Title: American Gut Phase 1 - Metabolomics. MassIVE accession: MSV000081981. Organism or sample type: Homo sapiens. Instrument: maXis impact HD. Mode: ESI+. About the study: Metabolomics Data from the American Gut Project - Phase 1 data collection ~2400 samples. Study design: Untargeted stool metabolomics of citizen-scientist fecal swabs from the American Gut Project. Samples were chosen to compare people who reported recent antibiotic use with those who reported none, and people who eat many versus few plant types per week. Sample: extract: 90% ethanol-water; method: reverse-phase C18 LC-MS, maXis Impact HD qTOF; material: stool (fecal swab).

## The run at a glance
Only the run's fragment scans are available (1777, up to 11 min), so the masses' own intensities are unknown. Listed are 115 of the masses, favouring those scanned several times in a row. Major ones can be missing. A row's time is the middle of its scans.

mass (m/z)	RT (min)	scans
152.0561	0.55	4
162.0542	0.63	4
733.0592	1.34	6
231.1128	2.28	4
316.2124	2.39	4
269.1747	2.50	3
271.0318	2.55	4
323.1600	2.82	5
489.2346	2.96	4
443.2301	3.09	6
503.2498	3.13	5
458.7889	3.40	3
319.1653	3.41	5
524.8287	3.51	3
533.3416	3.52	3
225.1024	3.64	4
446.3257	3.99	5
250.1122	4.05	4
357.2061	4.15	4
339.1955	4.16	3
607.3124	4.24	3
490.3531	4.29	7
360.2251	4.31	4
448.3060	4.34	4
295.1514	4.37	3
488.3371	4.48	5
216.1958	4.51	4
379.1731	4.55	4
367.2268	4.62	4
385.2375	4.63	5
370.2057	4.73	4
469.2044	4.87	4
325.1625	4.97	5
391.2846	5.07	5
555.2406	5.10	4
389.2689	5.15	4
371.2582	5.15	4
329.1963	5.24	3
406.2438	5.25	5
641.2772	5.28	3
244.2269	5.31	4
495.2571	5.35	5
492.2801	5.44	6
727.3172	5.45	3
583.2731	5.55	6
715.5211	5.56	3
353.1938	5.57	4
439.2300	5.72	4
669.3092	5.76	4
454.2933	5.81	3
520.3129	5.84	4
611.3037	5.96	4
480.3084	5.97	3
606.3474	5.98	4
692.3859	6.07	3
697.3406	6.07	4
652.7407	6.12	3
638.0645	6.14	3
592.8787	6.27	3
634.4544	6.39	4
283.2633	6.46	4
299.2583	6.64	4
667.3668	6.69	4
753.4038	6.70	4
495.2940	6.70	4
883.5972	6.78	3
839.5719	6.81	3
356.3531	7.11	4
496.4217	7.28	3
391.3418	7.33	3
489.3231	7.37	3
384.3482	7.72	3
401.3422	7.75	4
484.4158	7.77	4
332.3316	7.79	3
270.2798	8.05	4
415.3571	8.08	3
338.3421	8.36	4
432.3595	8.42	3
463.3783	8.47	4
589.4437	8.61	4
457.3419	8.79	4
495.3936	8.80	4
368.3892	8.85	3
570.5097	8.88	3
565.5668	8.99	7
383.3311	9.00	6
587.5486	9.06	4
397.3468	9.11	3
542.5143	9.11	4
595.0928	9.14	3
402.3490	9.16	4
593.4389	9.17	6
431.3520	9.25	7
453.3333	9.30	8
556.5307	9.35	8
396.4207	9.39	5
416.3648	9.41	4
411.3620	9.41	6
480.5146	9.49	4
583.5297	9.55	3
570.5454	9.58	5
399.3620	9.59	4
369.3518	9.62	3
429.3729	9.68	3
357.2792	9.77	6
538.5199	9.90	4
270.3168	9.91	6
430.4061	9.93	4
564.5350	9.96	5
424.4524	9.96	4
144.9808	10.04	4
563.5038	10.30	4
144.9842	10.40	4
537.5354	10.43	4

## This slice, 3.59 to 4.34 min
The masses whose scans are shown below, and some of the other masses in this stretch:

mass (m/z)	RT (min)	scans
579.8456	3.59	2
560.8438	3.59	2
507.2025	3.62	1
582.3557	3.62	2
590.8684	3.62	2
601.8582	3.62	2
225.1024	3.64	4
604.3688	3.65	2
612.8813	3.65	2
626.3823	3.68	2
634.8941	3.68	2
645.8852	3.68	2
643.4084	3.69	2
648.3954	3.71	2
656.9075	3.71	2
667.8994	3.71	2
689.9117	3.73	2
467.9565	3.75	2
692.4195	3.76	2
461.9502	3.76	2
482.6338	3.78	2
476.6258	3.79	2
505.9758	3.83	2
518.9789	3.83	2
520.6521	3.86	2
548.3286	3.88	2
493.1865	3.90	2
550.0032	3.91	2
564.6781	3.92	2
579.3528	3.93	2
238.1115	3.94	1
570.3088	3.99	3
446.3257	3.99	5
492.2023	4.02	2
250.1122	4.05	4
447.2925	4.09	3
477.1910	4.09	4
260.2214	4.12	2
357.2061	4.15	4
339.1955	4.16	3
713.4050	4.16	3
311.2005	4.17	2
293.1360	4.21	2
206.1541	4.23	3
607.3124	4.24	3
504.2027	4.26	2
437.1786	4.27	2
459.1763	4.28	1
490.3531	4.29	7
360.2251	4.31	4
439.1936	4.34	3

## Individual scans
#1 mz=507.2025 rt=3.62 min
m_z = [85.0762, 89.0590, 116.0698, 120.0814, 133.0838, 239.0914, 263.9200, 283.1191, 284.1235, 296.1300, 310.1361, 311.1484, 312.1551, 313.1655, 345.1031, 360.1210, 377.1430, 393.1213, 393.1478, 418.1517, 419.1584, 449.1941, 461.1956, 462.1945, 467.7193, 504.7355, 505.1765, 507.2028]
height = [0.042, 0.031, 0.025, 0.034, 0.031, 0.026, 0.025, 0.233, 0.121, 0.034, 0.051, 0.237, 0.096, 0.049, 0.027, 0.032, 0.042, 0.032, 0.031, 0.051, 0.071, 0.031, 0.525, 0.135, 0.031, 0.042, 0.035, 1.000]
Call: C22H31N6O6S+; most likely C22H30N6O6S as [M+H]+. No structure assigned. Estimated probability 0.88. Class: Carboxylic acids and derivatives.
Annotated peaks: 85.0762 C4H9N2+ | 116.0698 C5H10NO2+ | 120.0814 C8H10N+ | 284.1235 C12H18N3O5+ | 296.1300 C15H22NO3S+ | 310.1361 C18H20N3S+ | 312.1551 C14H22N3O5+ | 360.1210 C14H22N3O6S+ | 393.1213 C17H21N4O5S+ | 418.1517 C19H24N5O4S+ loss of C3H7NO2 | 449.1941 C20H29N6O4S+ loss of C2H2O2 | 461.1956 C21H29N6O4S+ loss of CH2O2 | 507.2028 C22H31N6O6S+ precursor
Candidates for C22H30N6O6S [M+H]+, with the chance of each: CCCc1nn(C)c2c(=O)[nH]c(-c3cc(S(=O)(=O)NCCN(C)CC(=O)O)ccc3OCC)nc12 (in silico): 0.13 | something else: 0.87

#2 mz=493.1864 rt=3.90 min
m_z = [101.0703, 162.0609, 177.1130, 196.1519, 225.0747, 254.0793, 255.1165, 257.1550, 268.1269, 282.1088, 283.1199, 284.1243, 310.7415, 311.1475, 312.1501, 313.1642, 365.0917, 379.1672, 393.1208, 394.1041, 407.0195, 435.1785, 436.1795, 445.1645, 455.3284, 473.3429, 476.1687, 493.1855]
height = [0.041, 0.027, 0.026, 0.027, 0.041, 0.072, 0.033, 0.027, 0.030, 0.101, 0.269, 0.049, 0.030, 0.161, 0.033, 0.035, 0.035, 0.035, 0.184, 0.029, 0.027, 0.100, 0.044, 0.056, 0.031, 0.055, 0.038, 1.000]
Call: Tentative composition C21H29N6O6S+. Estimated probability 0.67. Class: Carboxylic acids and derivatives.
Annotated peaks: 101.0703 C4H9N2O+ | 282.1088 C12H16N3O5+ | 365.0917 C15H17N4O5S+ | 393.1208 C17H21N4O5S+ | 435.1785 C19H27N6O4S+ loss of C2H2O2 | 445.1645 C20H25N6O4S+ loss of CH4O2 | 493.1855 C21H29N6O6S+ precursor
Candidates for C21H28N6O6S [M+H]+, with the chance of each: CCCc1nn(C)c2c(=O)[nH]c(-c3cc(S(=O)(=O)NCCNCC(=O)O)ccc3OCC)nc12: 0.11 | CCCc1nc(C)c2c(=O)[nH]c(-c3cc(S(=O)(=O)NCCNCC)ccc3OCC(=O)O)nn12 (in silico): 0.05 | CCNCCNS(=O)(=O)c1ccc(OCC)c(-c2nn3c(CCC(=O)O)nc(C)c3c(=O)[nH]2)c1 (in silico): 0.04 | CCCc1nc(C)c2c(=O)[nH]c(-c3cc(S(=O)(=O)NCCNCC(=O)O)ccc3OCC)nn12: 0.04 | something else: 0.76

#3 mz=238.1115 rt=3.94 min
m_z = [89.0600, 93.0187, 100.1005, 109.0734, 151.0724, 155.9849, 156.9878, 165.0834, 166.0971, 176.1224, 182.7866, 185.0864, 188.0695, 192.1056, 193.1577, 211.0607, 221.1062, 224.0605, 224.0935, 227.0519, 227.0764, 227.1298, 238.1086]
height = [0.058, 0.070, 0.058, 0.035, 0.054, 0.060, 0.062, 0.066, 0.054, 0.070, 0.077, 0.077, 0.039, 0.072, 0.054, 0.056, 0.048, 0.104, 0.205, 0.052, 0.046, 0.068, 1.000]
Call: Neutral losses: CH2O2 to 192.1056. By mass alone: 89.0600 C4H9O2+. Often a marker: 89.0600 (polyethylene glycol unit); isomers are possible.

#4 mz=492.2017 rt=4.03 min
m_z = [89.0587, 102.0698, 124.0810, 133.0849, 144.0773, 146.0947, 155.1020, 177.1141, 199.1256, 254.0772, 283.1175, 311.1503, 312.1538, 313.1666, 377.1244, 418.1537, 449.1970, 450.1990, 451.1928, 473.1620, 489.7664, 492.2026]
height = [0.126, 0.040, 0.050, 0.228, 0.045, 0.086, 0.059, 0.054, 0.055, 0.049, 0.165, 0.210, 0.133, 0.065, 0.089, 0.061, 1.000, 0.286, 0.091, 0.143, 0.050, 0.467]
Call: Neutral losses: HNCO to 449.1970. By mass alone: 89.0587 C4H9O2+.

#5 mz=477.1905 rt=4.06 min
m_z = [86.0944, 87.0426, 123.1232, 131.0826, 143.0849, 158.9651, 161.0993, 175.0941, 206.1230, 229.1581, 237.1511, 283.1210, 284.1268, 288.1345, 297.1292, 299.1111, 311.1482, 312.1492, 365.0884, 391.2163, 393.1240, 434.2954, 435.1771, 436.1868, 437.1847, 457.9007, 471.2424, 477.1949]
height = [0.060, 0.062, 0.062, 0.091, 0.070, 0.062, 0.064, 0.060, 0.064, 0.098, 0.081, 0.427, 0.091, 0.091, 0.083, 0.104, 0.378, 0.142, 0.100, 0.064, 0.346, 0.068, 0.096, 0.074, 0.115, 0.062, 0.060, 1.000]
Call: By mass alone: 143.0849 C11H11+.

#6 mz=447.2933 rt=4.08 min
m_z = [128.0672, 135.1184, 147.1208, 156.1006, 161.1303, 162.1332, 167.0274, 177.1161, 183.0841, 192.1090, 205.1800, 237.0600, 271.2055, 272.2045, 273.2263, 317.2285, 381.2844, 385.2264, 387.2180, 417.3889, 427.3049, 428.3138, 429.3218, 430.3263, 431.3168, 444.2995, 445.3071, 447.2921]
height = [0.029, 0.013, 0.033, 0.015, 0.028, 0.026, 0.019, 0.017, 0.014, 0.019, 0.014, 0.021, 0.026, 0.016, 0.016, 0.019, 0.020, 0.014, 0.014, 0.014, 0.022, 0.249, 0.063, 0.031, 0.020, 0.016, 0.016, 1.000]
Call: Tentative composition C21H44NaO8+. This ion alone may not settle the call.

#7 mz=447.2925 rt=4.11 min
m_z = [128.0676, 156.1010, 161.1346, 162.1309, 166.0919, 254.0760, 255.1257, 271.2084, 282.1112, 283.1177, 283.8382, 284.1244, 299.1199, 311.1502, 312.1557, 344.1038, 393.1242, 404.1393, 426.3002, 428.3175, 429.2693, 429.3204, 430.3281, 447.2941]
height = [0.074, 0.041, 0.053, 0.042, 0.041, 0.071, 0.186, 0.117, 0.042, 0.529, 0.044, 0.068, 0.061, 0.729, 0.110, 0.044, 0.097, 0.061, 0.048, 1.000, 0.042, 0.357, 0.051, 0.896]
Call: Tentative composition C21H44NaO8+. This ion alone may not settle the call. Much of the strong signal is not assigned to this ion.

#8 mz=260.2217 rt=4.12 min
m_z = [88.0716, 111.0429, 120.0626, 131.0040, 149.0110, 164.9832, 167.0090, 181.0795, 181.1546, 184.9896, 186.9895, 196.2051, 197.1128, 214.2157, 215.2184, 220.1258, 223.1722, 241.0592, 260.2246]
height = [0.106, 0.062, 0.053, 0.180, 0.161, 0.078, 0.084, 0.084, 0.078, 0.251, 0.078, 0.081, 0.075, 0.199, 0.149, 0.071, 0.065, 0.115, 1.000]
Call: Neutral losses: CH2O2 to 214.2157, CH2O2 + H2O to 196.2051.

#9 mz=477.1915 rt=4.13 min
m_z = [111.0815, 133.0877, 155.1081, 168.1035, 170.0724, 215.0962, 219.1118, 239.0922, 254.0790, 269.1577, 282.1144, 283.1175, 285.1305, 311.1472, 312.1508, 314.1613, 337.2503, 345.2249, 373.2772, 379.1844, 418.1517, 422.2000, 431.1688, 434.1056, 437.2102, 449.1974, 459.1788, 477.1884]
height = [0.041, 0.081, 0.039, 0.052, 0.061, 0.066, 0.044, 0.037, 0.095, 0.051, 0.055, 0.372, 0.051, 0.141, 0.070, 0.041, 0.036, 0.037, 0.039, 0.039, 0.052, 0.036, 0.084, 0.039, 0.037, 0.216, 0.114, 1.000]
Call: Tentative composition C21H29N6O5S+. Estimated probability 0.58.
Annotated peaks: 170.0724 C12H10O+• | 215.0962 C8H15N4OS+ | 219.1118 C12H15N2O2+ | 254.0790 C7H16N3O5S+ | 282.1144 C14H20NO3S+ | 314.1613 C16H20N5O2+ | 379.1844 C17H25N5O5+• | 418.1517 C19H24N5O4S+ loss of C2H5NO | 449.1974 C20H29N6O4S+ loss of CO | 459.1788 C21H27N6O4S+ loss of H2O | 477.1884 C21H29N6O5S+ precursor
Candidates for C21H28N6O5S [M+H]+, with the chance of each: CCCc1nc(C)c2c(=O)[nH]c(-c3cc(S(=O)(=O)NCCNC(C)=O)ccc3OCC)nn12 (in silico): 0.11 | something else: 0.89

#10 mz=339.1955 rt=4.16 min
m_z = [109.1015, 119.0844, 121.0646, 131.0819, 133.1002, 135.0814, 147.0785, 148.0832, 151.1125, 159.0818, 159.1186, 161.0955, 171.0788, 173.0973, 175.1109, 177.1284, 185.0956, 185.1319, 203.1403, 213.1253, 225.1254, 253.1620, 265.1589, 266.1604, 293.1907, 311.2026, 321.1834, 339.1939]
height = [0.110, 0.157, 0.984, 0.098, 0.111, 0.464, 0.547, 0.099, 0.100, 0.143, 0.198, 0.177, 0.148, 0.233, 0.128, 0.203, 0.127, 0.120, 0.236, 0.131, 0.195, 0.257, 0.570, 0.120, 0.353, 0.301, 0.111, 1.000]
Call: Composition C22H27O3+; not identified further. This scan alone may not settle the call.

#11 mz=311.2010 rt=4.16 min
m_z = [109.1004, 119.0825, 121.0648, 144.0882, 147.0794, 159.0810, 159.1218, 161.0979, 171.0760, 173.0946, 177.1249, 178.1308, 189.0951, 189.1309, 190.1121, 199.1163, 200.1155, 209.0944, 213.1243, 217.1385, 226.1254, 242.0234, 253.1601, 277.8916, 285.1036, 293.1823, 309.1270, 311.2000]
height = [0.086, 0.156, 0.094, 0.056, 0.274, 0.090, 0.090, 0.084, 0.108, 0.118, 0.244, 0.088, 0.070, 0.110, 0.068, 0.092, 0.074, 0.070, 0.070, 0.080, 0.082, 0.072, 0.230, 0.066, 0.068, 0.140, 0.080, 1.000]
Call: Composition C21H27O2+; not identified further. May be an in-source fragment.

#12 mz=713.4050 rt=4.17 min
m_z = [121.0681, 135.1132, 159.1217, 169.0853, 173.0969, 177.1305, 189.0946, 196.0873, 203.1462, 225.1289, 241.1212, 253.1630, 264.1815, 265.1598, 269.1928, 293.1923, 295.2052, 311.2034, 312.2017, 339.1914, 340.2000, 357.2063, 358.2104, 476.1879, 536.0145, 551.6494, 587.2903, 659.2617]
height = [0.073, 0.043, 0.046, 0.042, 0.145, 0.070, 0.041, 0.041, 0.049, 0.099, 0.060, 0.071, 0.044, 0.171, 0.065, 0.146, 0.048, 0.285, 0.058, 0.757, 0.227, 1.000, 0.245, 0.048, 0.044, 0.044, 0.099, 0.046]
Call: Tentative composition C44H57O8+. This ion alone may not settle the call.

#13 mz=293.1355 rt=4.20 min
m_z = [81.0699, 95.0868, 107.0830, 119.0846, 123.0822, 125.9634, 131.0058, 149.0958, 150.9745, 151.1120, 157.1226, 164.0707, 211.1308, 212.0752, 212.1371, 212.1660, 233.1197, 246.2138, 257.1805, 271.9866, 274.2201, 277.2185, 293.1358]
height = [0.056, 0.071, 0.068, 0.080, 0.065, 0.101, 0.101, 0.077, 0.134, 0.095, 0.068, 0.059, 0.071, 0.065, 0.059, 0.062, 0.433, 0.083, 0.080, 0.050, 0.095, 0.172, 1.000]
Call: Tentative composition C14H22NaO5+. This scan alone may not settle the call.

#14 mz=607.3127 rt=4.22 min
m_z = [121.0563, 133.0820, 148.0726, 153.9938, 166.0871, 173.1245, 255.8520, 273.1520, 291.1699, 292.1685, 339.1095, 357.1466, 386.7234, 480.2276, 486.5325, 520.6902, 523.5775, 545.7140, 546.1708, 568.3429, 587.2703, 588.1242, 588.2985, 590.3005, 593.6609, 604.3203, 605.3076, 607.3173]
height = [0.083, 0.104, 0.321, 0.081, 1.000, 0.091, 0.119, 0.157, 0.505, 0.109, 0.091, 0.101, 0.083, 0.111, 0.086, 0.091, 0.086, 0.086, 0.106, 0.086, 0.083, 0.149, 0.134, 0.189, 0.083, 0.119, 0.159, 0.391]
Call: Tentative composition C33H43N4O7+. This scan alone may not settle the call.

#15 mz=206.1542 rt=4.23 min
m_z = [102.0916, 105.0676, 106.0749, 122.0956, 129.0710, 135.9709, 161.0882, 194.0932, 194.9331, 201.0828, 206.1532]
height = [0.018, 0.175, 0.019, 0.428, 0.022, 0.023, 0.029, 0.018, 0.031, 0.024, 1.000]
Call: C13H20NO+; most likely C13H19NO as [M+H]+. No structure assigned. This scan alone may not settle the call. Estimated probability 0.92.
Annotated peaks: 102.0916 C5H12NO+ | 122.0956 C8H12N+ loss of C5H8O | 206.1532 C13H20NO+ precursor
Candidates for C13H19NO [M+H]+, with the chance of each: 3-methyl-n-(2-phenylethyl)butanamide, CC(C)CC(=O)NCCc1ccccc1: 0.11 | N-(2-phenylethyl)pentanamide, CCCCC(=O)NCCc1ccccc1: 0.06 | 2-Methylbutyric acid 2-phenylethylamide, CCC(C)C(=O)NCCc1ccccc1: 0.03 | something else: 0.80

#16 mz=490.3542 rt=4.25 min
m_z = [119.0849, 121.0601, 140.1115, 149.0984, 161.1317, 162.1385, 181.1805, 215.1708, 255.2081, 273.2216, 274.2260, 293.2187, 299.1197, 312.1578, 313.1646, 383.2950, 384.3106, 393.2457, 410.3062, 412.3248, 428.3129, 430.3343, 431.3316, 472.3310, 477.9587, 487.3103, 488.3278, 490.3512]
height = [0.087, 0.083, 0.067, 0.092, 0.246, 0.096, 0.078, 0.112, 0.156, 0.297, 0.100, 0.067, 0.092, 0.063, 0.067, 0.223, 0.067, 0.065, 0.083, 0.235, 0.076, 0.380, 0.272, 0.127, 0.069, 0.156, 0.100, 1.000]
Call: Tentative composition C29H48NO5+.

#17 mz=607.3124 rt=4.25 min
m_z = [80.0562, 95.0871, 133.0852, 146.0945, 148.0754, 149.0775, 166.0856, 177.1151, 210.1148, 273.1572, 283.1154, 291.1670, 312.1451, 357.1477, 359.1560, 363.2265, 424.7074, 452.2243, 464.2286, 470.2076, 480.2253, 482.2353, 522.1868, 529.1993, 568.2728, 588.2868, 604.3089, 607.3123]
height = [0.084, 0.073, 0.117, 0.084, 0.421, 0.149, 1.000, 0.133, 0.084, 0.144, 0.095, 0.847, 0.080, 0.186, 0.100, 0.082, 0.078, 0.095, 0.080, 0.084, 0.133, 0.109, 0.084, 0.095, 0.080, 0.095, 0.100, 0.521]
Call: Tentative composition C33H43N4O7+. This scan alone may not settle the call. Estimated probability 0.80.
Annotated peaks: 148.0754 C9H10NO+ | 166.0856 C9H12NO2+ | 177.1151 C11H15NO+• | 312.1451 C15H22NO6+ | 357.1477 C24H21O3+ | 359.1560 C14H23N4O7+ | 363.2265 C20H31N2O4+ | 480.2253 C30H30N3O3+ | 607.3123 C33H43N4O7+ precursor

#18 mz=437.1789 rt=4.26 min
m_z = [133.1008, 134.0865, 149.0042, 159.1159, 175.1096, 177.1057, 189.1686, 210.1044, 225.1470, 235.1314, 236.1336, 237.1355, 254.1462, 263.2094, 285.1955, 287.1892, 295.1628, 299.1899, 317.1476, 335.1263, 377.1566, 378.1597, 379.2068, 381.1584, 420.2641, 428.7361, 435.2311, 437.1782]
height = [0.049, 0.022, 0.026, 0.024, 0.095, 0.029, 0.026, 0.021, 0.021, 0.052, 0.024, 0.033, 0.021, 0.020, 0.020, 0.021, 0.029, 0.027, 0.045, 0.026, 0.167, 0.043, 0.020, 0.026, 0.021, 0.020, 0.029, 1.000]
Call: Composition C20H30NaO9+; not identified further. This scan alone may not settle the call.

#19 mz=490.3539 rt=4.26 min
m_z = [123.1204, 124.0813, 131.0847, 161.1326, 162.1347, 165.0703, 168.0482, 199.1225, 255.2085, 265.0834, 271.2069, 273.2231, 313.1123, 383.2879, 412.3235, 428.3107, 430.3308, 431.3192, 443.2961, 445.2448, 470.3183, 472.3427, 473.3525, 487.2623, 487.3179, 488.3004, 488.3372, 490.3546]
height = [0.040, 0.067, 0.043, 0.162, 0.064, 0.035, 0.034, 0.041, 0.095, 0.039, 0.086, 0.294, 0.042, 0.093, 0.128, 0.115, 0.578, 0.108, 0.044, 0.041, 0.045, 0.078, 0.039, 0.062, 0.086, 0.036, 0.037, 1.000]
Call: Composition C29H48NO5+; not identified further.

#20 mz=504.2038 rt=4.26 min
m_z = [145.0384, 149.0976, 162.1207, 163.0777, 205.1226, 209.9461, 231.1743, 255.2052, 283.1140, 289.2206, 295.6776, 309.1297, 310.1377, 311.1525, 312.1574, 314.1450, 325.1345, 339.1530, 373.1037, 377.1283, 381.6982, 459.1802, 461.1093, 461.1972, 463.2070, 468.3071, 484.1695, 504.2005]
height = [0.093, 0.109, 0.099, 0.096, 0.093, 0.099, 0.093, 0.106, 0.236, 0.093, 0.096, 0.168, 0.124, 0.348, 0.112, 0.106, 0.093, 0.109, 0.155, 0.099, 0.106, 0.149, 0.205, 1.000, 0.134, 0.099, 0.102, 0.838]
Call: Neutral losses: HNCO to 461.1972, CH3NO to 459.1802.

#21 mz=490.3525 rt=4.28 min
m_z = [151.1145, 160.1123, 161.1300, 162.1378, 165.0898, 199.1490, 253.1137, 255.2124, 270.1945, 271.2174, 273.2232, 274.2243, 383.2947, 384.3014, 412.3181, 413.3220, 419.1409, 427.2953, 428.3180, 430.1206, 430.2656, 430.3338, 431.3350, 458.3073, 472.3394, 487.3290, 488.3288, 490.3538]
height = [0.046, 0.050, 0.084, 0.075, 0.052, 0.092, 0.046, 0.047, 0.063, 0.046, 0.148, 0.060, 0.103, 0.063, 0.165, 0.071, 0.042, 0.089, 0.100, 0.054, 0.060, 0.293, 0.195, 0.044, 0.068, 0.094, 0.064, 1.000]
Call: Tentative composition C29H48NO5+.

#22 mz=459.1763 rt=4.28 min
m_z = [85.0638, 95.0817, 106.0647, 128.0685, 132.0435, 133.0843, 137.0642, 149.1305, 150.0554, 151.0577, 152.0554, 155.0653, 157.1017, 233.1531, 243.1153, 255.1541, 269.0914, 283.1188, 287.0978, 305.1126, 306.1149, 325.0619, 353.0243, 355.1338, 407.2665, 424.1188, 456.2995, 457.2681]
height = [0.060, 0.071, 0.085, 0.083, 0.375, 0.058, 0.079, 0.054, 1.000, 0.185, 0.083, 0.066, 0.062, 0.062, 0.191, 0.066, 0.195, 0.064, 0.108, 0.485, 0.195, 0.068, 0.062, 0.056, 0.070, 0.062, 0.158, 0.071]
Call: By mass alone: 157.1017 C12H13+, 106.0647 C7H8N+.

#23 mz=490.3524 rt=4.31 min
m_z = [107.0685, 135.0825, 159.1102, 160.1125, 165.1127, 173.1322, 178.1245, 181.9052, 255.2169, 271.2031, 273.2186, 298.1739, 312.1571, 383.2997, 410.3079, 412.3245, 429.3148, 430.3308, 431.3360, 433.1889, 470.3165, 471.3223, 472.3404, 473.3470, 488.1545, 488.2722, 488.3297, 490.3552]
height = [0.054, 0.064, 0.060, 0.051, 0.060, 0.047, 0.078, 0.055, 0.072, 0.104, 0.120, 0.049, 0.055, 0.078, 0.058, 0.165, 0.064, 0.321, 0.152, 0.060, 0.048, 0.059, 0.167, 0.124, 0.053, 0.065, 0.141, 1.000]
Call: Composition C29H48NO5+; not identified further.

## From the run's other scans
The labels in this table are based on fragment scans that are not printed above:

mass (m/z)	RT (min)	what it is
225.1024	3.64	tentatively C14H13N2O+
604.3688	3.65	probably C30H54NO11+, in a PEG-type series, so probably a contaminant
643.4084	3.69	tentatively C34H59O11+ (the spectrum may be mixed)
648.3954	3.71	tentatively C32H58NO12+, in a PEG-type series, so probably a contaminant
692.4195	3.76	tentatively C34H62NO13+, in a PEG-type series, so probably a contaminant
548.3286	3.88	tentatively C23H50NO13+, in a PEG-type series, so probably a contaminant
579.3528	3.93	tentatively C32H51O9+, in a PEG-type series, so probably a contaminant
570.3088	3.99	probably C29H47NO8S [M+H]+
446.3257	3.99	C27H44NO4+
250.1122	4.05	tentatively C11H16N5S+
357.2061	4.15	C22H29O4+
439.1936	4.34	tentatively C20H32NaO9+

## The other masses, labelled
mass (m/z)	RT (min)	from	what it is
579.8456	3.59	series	probably an ethoxylated polymer, one of a series 44.026 Da apart in neutral mass
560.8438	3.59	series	probably an ethoxylated polymer, one of a series 44.026 Da apart in neutral mass
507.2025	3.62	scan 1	probably C22H30N6O6S [M+H]+
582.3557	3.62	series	probably an ethoxylated polymer, one of a series 44.026 Da apart in neutral mass
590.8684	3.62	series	probably an ethoxylated polymer, one of a series 44.026 Da apart in neutral mass
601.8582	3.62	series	probably an ethoxylated polymer, one of a series 44.026 Da apart in neutral mass
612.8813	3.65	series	probably an ethoxylated polymer, one of a series 44.026 Da apart in neutral mass
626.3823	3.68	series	probably an ethoxylated polymer, one of a series 44.026 Da apart in neutral mass
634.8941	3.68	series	probably an ethoxylated polymer, one of a series 44.026 Da apart in neutral mass
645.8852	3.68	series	probably an ethoxylated polymer, one of a series 44.026 Da apart in neutral mass
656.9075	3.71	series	probably an ethoxylated polymer, one of a series 44.026 Da apart in neutral mass
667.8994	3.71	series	probably an ethoxylated polymer, one of a series 44.026 Da apart in neutral mass
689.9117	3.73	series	probably an ethoxylated polymer, one of a series 44.026 Da apart in neutral mass
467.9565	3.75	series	probably an ethoxylated polymer, one of a series 44.026 Da apart in neutral mass
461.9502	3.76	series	probably an ethoxylated polymer, one of a series 44.026 Da apart in neutral mass
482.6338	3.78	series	probably an ethoxylated polymer, one of a series 44.026 Da apart in neutral mass
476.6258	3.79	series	probably an ethoxylated polymer, one of a series 44.026 Da apart in neutral mass
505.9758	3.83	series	probably an ethoxylated polymer, one of a series 44.026 Da apart in neutral mass
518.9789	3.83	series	probably an ethoxylated polymer, one of a series 44.026 Da apart in neutral mass
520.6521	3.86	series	probably an ethoxylated polymer, one of a series 44.026 Da apart in neutral mass
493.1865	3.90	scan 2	tentatively C21H29N6O6S+
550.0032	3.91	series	probably an ethoxylated polymer, one of a series 44.026 Da apart in neutral mass
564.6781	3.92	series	probably an ethoxylated polymer, one of a series 44.026 Da apart in neutral mass
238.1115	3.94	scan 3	no label
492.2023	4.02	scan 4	no label
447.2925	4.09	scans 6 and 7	tentatively C21H44NaO8+
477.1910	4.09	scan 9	tentatively C21H29N6O5S+
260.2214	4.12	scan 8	no label
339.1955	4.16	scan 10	probably C22H27O3+
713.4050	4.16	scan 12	tentatively C44H57O8+
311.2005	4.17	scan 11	probably C21H27O2+
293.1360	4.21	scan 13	tentatively C14H22NaO5+
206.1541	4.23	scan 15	probably C13H19NO [M+H]+
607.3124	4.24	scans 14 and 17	tentatively C33H43N4O7+
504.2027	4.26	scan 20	no label
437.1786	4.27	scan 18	probably C20H30NaO9+
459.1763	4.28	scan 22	no label
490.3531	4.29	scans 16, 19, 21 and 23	tentatively C29H48NO5+
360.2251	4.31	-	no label